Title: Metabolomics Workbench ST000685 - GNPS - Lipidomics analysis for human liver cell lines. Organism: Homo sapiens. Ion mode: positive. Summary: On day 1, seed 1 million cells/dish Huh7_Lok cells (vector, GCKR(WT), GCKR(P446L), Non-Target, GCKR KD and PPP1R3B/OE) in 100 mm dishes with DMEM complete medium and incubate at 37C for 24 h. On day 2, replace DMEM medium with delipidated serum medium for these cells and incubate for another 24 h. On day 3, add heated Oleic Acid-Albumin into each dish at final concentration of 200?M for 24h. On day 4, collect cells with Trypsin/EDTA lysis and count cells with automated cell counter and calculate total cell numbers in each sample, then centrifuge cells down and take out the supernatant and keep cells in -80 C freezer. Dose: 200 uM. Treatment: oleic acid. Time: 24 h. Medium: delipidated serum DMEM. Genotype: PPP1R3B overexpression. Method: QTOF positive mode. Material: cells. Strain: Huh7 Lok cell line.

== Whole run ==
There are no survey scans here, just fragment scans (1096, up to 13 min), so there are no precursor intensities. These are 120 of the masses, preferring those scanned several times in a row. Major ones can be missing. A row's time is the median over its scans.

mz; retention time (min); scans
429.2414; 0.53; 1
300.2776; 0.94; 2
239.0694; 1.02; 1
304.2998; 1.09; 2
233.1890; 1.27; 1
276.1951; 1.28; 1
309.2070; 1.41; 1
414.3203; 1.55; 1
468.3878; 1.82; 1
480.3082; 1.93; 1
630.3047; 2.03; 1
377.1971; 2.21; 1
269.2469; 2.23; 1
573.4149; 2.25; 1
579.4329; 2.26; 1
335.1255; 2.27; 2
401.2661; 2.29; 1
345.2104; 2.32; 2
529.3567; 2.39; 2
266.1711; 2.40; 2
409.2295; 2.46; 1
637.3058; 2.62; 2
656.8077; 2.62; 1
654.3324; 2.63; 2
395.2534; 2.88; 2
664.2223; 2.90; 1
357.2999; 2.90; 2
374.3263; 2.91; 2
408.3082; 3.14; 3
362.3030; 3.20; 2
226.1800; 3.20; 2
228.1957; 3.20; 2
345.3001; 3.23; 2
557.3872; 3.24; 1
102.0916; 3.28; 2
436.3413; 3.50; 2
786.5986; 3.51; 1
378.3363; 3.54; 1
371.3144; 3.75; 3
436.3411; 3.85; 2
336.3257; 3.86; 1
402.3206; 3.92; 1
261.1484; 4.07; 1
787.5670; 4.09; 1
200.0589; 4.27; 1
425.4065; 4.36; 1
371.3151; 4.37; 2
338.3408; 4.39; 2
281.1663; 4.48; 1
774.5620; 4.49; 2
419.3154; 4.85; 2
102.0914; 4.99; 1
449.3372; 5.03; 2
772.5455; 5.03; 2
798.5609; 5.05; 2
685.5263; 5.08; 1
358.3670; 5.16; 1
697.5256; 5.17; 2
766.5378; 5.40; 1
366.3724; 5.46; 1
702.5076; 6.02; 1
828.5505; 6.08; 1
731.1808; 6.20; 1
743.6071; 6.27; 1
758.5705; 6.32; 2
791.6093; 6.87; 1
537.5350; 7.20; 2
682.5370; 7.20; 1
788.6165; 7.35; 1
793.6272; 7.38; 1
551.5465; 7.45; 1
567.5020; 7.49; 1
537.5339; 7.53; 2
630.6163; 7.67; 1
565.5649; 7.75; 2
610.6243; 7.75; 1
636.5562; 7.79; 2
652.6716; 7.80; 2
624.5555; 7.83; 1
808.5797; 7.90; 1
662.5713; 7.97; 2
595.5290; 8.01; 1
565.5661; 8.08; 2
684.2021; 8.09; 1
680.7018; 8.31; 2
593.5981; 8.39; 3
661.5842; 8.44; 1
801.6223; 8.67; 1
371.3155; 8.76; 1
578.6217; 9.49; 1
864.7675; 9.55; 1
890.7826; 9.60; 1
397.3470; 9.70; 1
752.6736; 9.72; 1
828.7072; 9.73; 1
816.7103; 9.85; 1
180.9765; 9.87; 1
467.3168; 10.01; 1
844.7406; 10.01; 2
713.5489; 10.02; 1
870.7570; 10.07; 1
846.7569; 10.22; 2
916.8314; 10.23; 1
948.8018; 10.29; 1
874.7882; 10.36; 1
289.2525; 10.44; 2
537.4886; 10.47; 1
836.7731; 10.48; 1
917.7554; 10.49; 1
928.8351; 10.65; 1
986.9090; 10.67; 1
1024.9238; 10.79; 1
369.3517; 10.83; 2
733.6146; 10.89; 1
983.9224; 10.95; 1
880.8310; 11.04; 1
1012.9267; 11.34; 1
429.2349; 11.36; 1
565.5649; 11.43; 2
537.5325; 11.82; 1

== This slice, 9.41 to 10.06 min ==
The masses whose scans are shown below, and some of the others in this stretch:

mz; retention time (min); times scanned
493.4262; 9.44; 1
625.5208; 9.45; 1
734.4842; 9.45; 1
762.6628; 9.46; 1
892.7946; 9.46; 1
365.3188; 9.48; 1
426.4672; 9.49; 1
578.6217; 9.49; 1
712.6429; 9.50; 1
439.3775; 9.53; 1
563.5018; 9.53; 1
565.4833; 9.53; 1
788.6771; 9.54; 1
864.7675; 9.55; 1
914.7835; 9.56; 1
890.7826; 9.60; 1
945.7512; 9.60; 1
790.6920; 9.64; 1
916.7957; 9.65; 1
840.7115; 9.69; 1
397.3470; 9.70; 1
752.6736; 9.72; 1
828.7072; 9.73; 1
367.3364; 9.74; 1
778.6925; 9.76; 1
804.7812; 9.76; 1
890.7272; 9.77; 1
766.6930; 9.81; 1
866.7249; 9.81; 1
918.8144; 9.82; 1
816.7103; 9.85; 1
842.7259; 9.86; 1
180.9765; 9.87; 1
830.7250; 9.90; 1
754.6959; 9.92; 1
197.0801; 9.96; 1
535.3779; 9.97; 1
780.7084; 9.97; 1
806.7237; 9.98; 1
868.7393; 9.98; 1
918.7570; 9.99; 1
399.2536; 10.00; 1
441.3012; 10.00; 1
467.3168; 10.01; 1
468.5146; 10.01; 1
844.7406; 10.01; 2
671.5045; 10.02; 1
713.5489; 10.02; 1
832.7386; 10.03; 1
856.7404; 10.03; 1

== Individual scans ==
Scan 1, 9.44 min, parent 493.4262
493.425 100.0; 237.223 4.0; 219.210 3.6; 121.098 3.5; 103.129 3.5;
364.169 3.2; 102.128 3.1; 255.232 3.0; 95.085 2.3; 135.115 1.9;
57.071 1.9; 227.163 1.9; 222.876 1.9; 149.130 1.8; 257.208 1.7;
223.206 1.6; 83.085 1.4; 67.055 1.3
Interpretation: Best ion formula, uncertain: C31H57O4+.

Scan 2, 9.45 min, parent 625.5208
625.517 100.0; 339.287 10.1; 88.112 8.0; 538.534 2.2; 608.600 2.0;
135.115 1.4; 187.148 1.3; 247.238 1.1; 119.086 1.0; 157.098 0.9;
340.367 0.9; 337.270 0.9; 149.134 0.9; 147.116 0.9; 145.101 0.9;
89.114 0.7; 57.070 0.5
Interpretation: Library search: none. No formula scored well. Small ions: 145.101 C11H13+, 119.086 C9H11+, 88.112 C5H14N+, 57.070 C4H9+.

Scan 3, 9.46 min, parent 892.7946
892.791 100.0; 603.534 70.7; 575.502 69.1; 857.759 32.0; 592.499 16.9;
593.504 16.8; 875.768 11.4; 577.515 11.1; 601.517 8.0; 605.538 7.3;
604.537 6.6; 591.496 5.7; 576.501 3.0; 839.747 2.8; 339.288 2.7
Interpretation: Ion formula C55H106NO7+; adduct and structure open. Class: Glycerolipids.
Fragment ions:
- 575.502 C37H67O4+
- 576.501 C36H66NO4+
- 577.515 C37H69O4+
- 591.496 C37H67O5+
- 593.504 C36H67NO5+•
- 603.534 C39H71O4+
- 857.759 C55H101O6+
- 875.768 C55H103O7+
- 892.791 C55H106NO7+ precursor

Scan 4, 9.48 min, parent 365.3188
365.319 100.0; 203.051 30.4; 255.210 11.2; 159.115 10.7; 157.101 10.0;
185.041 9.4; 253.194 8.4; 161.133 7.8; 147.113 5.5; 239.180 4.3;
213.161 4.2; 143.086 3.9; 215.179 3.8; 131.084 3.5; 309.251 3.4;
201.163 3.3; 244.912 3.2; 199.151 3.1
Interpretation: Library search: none. No formula scored well. Small ions: 161.133 C12H17+, 157.101 C12H13+.

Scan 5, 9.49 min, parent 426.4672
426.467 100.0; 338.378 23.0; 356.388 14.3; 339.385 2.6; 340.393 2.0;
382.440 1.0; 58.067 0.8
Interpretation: Ion formula C28H60NO+; adduct and structure open. Class: Organonitrogen compounds.
Fragment ions:
- 338.378 C23H48N+
- 340.393 C23H50N+
- 356.388 C23H50NO+
- 382.440 C26H56N+
- 426.467 C28H60NO+ precursor

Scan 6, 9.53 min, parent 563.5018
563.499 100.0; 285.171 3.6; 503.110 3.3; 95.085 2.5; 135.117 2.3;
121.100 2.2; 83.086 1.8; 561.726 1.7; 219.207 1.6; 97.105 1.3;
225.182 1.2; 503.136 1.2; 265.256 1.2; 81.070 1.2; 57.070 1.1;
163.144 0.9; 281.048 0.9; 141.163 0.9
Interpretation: Best ion formula, uncertain: C36H67O4+.

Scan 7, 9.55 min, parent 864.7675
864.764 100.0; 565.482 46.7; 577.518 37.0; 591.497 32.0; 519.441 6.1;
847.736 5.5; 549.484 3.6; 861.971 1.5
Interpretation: Best ion formula, uncertain: C53H102NO7+.
Fragment ions:
- 519.441 C33H59O4+
- 549.484 C35H65O4+
- 565.482 C35H65O5+
- 577.518 C37H69O4+
- 591.497 C37H67O5+
- 847.736 C53H99O7+
- 864.764 C53H102NO7+ precursor

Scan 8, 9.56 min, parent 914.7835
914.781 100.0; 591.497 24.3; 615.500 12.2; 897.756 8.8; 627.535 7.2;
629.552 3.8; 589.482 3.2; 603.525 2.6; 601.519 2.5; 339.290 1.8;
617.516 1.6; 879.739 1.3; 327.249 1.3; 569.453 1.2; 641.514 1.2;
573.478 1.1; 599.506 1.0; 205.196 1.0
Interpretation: Best ion formula, uncertain: C57H104NO7+.
Fragment ions:
- 339.290 C21H39O3+
- 569.453 C37H61O4+
- 589.482 C37H65O5+
- 591.497 C37H67O5+
- 599.506 C39H67O4+
- 601.519 C39H69O4+
- 603.525 C38H69NO4+•
- 615.500 C39H67O5+
- 617.516 C39H69O5+
- 627.535 C41H71O4+
- 629.552 C41H73O4+
- 641.514 C41H69O5+
- 879.739 C57H99O6+
- 897.756 C57H101O7+
- 914.781 C57H104NO7+ precursor

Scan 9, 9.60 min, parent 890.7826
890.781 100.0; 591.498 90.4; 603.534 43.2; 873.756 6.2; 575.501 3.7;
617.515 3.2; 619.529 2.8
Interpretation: Best ion formula, uncertain: C55H104NO7+.
Fragment ions:
- 575.501 C37H67O4+
- 591.498 C37H67O5+
- 603.534 C39H71O4+
- 873.756 C55H101O7+
- 890.781 C55H104NO7+ precursor

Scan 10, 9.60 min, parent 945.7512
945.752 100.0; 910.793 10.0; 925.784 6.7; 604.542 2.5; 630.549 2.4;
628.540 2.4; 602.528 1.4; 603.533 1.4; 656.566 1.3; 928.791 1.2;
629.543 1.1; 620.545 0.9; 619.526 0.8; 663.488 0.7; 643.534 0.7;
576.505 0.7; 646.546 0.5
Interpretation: Best ion formula, uncertain: C59H102NaO7+. This ion alone may not settle the call.

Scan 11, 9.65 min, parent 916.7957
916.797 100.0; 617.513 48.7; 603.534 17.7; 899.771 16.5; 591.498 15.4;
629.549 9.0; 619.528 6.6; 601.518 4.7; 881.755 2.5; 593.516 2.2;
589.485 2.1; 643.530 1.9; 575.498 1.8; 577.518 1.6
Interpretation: C57H106NO7+; most likely C57H102O7 as [M+NH4]+. No structure assigned. Class: Glycerolipids.
Fragment ions:
- 589.485 C37H65O5+
- 591.498 C37H67O5+
- 593.516 C37H69O5+
- 601.518 C39H69O4+
- 603.534 C39H71O4+
- 617.513 C39H69O5+
- 619.528 C39H71O5+
- 629.549 C41H73O4+
- 881.755 C57H101O6+
- 899.771 C57H103O7+
- 916.797 C57H106NO7+ precursor

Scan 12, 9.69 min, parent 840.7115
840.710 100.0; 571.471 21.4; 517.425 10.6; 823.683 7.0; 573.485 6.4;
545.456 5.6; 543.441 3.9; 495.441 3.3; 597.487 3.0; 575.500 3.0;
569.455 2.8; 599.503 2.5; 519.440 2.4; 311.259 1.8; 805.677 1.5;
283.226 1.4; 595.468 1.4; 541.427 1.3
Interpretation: [M+NH4]+ of TG 50:6, C53H90O6 (rule-based lipid annotation).
Fragment ions:
- 283.226 C17H31O3+
- 311.259 C19H35O3+
- 495.441 C31H59O4+
- 517.425 C33H57O4+
- 519.440 C33H59O4+
- 541.427 C35H57O4+
- 543.441 C35H59O4+
- 545.456 C35H61O4+
- 569.455 C37H61O4+
- 571.471 C37H63O4+
- 573.485 C37H65O4+
- 575.500 C37H67O4+
- 595.468 C39H63O4+
- 597.487 C39H65O4+
- 599.503 C39H67O4+
- 823.683 C53H91O6+
- 840.710 C53H94NO6+ precursor

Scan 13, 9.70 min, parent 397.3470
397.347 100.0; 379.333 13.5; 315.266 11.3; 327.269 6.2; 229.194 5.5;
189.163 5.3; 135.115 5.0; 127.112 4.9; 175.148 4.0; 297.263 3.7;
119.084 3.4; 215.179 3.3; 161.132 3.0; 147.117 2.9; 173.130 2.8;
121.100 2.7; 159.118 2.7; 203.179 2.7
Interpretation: Ion formula C28H45O+; adduct and structure open. This scan alone may not settle the call.
Fragment ions:
- 121.100 C9H13+
- 127.112 C8H15O+
- 147.117 C11H15+
- 161.132 C12H17+
- 175.148 C13H19+
- 189.163 C14H21+
- 203.179 C15H23+
- 215.179 C16H23+
- 229.194 C17H25+
- 315.266 C22H35O+
- 327.269 C23H35O+
- 379.333 C28H43+
- 397.347 C28H45O+ precursor

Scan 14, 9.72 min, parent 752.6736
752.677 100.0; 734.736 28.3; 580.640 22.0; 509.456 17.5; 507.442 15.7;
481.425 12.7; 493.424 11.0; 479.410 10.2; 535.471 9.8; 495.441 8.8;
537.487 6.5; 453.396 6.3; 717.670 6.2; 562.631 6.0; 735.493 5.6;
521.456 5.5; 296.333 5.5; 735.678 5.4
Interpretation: Ion formula C46H90NO6+; adduct and structure open. Class: Glycerolipids.
Fragment ions:
- 479.410 C30H55O4+
- 481.425 C30H57O4+
- 493.424 C31H57O4+
- 495.441 C31H59O4+
- 507.442 C32H59O4+
- 509.456 C32H61O4+
- 521.456 C33H61O4+
- 535.471 C34H63O4+
- 537.487 C34H65O4+
- 562.631 C39H80N+
- 580.640 C39H82NO+
- 752.677 C46H90NO6+ precursor

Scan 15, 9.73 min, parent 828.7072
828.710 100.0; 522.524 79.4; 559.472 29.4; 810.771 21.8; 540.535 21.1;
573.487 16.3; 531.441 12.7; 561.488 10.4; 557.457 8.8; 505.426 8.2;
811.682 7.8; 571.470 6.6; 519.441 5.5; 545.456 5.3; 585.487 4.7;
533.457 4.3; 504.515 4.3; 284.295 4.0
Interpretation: Ion formula C52H94NO6+; adduct and structure open. Class: Glycerolipids.
Fragment ions:
- 284.295 C18H38NO+
- 504.515 C34H66NO+
- 505.426 C32H57O4+
- 519.441 C33H59O4+
- 522.524 C34H68NO2+
- 531.441 C34H59O4+
- 533.457 C34H61O4+
- 540.535 C34H70NO3+
- 545.456 C35H61O4+
- 557.457 C36H61O4+
- 559.472 C36H63O4+
- 561.488 C36H65O4+
- 571.470 C37H63O4+
- 573.487 C37H65O4+
- 585.487 C38H65O4+
- 811.682 C52H91O6+
- 828.710 C52H94NO6+ precursor

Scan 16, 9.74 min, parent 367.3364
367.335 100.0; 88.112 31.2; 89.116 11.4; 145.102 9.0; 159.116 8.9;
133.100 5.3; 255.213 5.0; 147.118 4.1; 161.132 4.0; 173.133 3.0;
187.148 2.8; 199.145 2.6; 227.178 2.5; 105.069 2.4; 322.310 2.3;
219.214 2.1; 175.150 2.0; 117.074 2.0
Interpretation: Best ion formula, uncertain: C27H43+. May be an in-source fragment.

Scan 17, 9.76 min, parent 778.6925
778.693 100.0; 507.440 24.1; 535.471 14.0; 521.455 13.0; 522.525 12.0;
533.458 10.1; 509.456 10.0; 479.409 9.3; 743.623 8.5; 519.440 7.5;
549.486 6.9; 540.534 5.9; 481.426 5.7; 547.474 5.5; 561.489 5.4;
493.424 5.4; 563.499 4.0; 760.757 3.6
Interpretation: Ion formula C48H92NO6+; adduct and structure open. Class: Glycerolipids.
Fragment ions:
- 479.409 C30H55O4+
- 481.426 C30H57O4+
- 493.424 C31H57O4+
- 507.440 C32H59O4+
- 509.456 C32H61O4+
- 519.440 C33H59O4+
- 521.455 C33H61O4+
- 522.525 C34H68NO2+
- 533.458 C34H61O4+
- 535.471 C34H63O4+
- 540.534 C34H70NO3+
- 547.474 C35H63O4+
- 549.486 C35H65O4+
- 561.489 C36H65O4+
- 563.499 C36H67O4+
- 778.693 C48H92NO6+ precursor

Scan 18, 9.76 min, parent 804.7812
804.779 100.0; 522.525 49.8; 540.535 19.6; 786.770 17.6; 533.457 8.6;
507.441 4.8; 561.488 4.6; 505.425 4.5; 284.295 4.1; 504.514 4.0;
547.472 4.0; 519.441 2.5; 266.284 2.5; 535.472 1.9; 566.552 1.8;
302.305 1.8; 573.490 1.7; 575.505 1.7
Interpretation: Best ion formula, uncertain: C52H102NO4+.
Structure candidates for C52H101NO4 [M+H]+, most likely first:
- 0.14 CCCCCCCCC=CCCCCCCCC(=O)OCC(NC(=O)CCCCCCCCCCCCCCC)C(O)CCCCCCCCCCCCCCC (in silico)
- 0.86 not listed
Fragment ions:
- 266.284 C18H36N+
- 284.295 C18H38NO+
- 504.514 C34H66NO+
- 507.441 C32H59O4+
- 522.525 C34H68NO2+
- 540.535 C34H70NO3+
- 786.770 C52H100NO3+
- 804.779 C52H102NO4+ precursor

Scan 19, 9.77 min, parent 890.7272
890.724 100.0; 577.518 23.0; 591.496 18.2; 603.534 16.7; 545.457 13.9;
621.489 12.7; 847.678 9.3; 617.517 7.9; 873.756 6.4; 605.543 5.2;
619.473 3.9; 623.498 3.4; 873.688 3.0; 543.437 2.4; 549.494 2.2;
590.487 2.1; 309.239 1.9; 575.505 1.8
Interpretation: Ion formula C57H96NO6+; adduct and structure open.
Fragment ions:
- 543.437 C35H59O4+
- 545.457 C35H61O4+
- 575.505 C37H67O4+
- 577.518 C37H69O4+
- 591.496 C37H67O5+
- 603.534 C39H71O4+
- 619.473 C41H63O4+
- 621.489 C41H65O4+
- 623.498 C41H67O4+
- 847.678 C55H91O6+
- 890.724 C57H96NO6+ precursor

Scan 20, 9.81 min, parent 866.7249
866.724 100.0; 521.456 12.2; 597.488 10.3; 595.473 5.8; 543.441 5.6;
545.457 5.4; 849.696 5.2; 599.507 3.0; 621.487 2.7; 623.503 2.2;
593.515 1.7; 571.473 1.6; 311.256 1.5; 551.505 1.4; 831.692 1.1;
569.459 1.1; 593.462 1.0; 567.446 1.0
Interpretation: Ion formula C55H96NO6+; adduct and structure open. Class: Glycerolipids.
Fragment ions:
- 311.256 C19H35O3+
- 521.456 C33H61O4+
- 543.441 C35H59O4+
- 545.457 C35H61O4+
- 551.505 C35H67O4+
- 569.459 C37H61O4+
- 571.473 C37H63O4+
- 593.515 C37H69O5+
- 595.473 C39H63O4+
- 597.488 C39H65O4+
- 621.487 C41H65O4+
- 623.503 C41H67O4+
- 849.696 C55H93O6+
- 866.724 C55H96NO6+ precursor

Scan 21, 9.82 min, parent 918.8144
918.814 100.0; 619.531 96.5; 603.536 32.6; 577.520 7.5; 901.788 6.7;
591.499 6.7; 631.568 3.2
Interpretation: Best ion formula, uncertain: C57H108NO7+.
Fragment ions:
- 577.520 C37H69O4+
- 591.499 C37H67O5+
- 603.536 C39H71O4+
- 619.531 C39H71O5+
- 901.788 C57H105O7+
- 918.814 C57H108NO7+ precursor

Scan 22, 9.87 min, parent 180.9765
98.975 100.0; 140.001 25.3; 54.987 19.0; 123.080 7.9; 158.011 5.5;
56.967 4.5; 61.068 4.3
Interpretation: Reads as inorganic or metal-containing ion.

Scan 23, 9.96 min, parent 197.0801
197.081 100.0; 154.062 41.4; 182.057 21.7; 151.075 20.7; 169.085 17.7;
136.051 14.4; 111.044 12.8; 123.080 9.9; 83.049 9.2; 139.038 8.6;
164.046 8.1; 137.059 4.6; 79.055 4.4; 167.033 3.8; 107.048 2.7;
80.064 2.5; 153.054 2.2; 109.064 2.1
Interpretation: Ion formula C10H13O4+; adduct and structure open.
Fragment ions:
- 79.055 C6H7+
- 83.049 C5H7O+
- 107.048 C7H7O+
- 109.064 C7H9O+
- 111.044 C6H7O2+
- 123.080 C8H11O+
- 136.051 C8H8O2+•
- 137.059 C8H9O2+
- 139.038 C7H7O3+
- 151.075 C9H11O2+
- 153.054 C8H9O3+
- 154.062 C8H10O3+•
- 164.046 C9H8O3+•
- 167.033 C8H7O4+
- 169.085 C9H13O3+
- 182.057 C9H10O4+•
- 197.081 C10H13O4+ precursor

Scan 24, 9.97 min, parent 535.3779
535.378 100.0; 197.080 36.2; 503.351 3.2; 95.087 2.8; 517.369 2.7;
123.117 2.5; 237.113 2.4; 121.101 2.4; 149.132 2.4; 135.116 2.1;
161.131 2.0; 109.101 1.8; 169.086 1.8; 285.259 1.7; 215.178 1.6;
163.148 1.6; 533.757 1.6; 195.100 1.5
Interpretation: Best ion formula, uncertain: C35H51O4+.
Fragment ions:
- 95.087 C7H11+
- 109.101 C8H13+
- 121.101 C9H13+
- 123.117 C9H15+
- 135.116 C10H15+
- 149.132 C11H17+
- 163.148 C12H19+
- 169.086 C9H13O3+
- 195.100 C11H15O3+
- 197.080 C10H13O4+
- 215.178 C16H23+
- 237.113 C13H17O4+
- 503.351 C34H47O3+
- 517.369 C35H49O3+
- 535.378 C35H51O4+ precursor

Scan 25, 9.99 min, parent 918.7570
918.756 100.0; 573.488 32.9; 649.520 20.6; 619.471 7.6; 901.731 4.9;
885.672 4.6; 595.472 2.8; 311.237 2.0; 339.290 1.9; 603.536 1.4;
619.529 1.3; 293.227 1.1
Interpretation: Level 3: TG 56:9 | C59H96O6 | [M+NH4]+.
Fragment ions:
- 311.237 C22H31O+
- 339.290 C21H39O3+
- 573.488 C37H65O4+
- 595.472 C39H63O4+
- 603.536 C39H71O4+
- 619.471 C41H63O4+
- 649.520 C43H69O4+
- 901.731 C59H97O6+
- 918.756 C59H100NO6+ precursor

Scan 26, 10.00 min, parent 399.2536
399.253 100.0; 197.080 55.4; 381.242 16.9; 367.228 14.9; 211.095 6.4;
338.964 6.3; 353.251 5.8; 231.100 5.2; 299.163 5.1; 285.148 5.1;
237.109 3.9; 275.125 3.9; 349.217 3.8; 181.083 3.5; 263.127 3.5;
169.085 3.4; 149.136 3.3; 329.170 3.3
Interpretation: Ion formula C25H35O4+; adduct and structure open.
Fragment ions:
- 169.085 C9H13O3+
- 197.080 C10H13O4+
- 211.095 C11H15O4+
- 231.100 C14H15O3+
- 263.127 C15H19O4+
- 285.148 C18H21O3+
- 299.163 C19H23O3+
- 349.217 C24H29O2+
- 367.228 C24H31O3+
- 381.242 C25H33O3+
- 399.253 C25H35O4+ precursor

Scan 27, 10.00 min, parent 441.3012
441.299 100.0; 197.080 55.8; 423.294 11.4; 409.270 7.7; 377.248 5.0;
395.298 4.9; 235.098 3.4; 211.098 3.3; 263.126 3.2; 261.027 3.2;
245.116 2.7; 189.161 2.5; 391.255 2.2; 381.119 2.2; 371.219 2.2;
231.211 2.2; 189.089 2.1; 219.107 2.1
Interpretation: Best ion formula, uncertain: C28H41O4+.
Fragment ions:
- 197.080 C10H13O4+
- 245.116 C15H17O3+
- 263.126 C15H19O4+
- 377.248 C26H33O2+
- 409.270 C27H37O3+
- 441.299 C28H41O4+ precursor

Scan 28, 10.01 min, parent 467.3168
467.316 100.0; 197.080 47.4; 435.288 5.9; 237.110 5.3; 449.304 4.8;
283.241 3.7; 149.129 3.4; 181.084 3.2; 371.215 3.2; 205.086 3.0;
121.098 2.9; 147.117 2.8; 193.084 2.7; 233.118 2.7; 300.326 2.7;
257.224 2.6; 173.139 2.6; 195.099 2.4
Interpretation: Best ion formula, uncertain: C30H43O4+. This scan alone may not settle the call.
Fragment ions:
- 147.117 C11H15+
- 193.084 C11H13O3+
- 197.080 C10H13O4+
- 205.086 C12H13O3+
- 233.118 C14H17O3+
- 237.110 C13H17O4+
- 257.224 C19H29+
- 283.241 C21H31+
- 435.288 C29H39O3+
- 449.304 C30H41O3+
- 467.316 C30H43O4+ precursor

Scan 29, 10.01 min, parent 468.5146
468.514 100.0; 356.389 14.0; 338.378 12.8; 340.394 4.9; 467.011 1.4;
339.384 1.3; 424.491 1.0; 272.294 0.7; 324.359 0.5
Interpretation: C31H66NO+; most likely C31H66NO as [M]+. No structure assigned.
Fragment ions:
- 272.294 C17H38NO+
- 338.378 C23H48N+
- 340.394 C23H50N+
- 356.389 C23H50NO+
- 468.514 C31H66NO+ precursor

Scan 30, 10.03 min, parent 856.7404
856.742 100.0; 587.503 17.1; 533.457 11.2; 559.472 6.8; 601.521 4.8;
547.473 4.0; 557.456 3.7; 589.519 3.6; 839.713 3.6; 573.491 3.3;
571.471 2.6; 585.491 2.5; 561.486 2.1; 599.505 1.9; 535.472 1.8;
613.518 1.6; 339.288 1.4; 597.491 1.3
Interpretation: Lipid: TG 51:5 (C54H94O6, [M+NH4]+).
Fragment ions:
- 339.288 C21H39O3+
- 533.457 C34H61O4+
- 535.472 C34H63O4+
- 547.473 C35H63O4+
- 557.456 C36H61O4+
- 559.472 C36H63O4+
- 561.486 C36H65O4+
- 571.471 C37H63O4+
- 573.491 C37H65O4+
- 585.491 C38H65O4+
- 587.503 C38H67O4+
- 589.519 C38H69O4+
- 599.505 C39H67O4+
- 601.521 C39H69O4+
- 613.518 C40H69O4+
- 839.713 C54H95O6+
- 856.742 C54H98NO6+ precursor

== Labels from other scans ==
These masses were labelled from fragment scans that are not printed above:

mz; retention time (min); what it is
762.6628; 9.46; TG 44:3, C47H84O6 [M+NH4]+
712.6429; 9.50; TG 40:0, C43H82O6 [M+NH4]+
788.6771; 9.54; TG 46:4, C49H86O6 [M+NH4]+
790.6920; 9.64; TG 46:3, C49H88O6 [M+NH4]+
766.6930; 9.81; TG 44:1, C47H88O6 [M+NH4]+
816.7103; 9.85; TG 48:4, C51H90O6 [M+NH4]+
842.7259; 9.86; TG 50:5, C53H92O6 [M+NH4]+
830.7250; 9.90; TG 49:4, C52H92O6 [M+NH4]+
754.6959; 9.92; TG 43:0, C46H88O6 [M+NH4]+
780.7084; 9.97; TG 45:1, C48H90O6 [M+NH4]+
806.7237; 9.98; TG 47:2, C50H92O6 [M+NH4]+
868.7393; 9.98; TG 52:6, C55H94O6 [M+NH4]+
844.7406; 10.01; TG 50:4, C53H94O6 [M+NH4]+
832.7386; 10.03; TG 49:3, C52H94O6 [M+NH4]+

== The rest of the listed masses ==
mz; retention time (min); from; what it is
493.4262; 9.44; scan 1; tentatively C31H57O4+
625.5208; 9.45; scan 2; unlabelled
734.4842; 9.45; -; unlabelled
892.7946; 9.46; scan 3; C55H106NO7+
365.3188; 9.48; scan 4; unlabelled
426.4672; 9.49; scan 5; C28H60NO+
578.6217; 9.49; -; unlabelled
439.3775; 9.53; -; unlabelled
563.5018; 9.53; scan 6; tentatively C36H67O4+
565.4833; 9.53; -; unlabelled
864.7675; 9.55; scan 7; tentatively C53H102NO7+
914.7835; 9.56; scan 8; tentatively C57H104NO7+
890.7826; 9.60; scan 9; tentatively C55H104NO7+
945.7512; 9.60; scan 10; tentatively C59H102NaO7+
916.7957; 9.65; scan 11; probably C57H102O7 [M+NH4]+
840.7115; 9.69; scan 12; TG 50:6, C53H90O6 [M+NH4]+
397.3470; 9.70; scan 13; probably C28H45O+
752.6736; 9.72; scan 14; C46H90NO6+
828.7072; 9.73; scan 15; C52H94NO6+
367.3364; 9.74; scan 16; tentatively C27H43+
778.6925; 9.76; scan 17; C48H92NO6+
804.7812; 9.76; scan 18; tentatively C52H102NO4+
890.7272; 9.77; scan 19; C57H96NO6+
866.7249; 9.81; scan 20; C55H96NO6+
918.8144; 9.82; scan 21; tentatively C57H108NO7+
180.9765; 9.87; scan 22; probably an inorganic or metal-containing ion
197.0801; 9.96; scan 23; C10H13O4+
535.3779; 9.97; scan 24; tentatively C35H51O4+
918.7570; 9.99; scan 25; TG 56:9, C59H96O6 [M+NH4]+
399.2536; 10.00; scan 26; C25H35O4+
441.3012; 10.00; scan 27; tentatively C28H41O4+
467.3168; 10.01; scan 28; tentatively C30H43O4+
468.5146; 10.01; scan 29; probably C31H66NO [M]+
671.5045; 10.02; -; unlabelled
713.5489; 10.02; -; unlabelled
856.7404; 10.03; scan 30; TG 51:5, C54H94O6 [M+NH4]+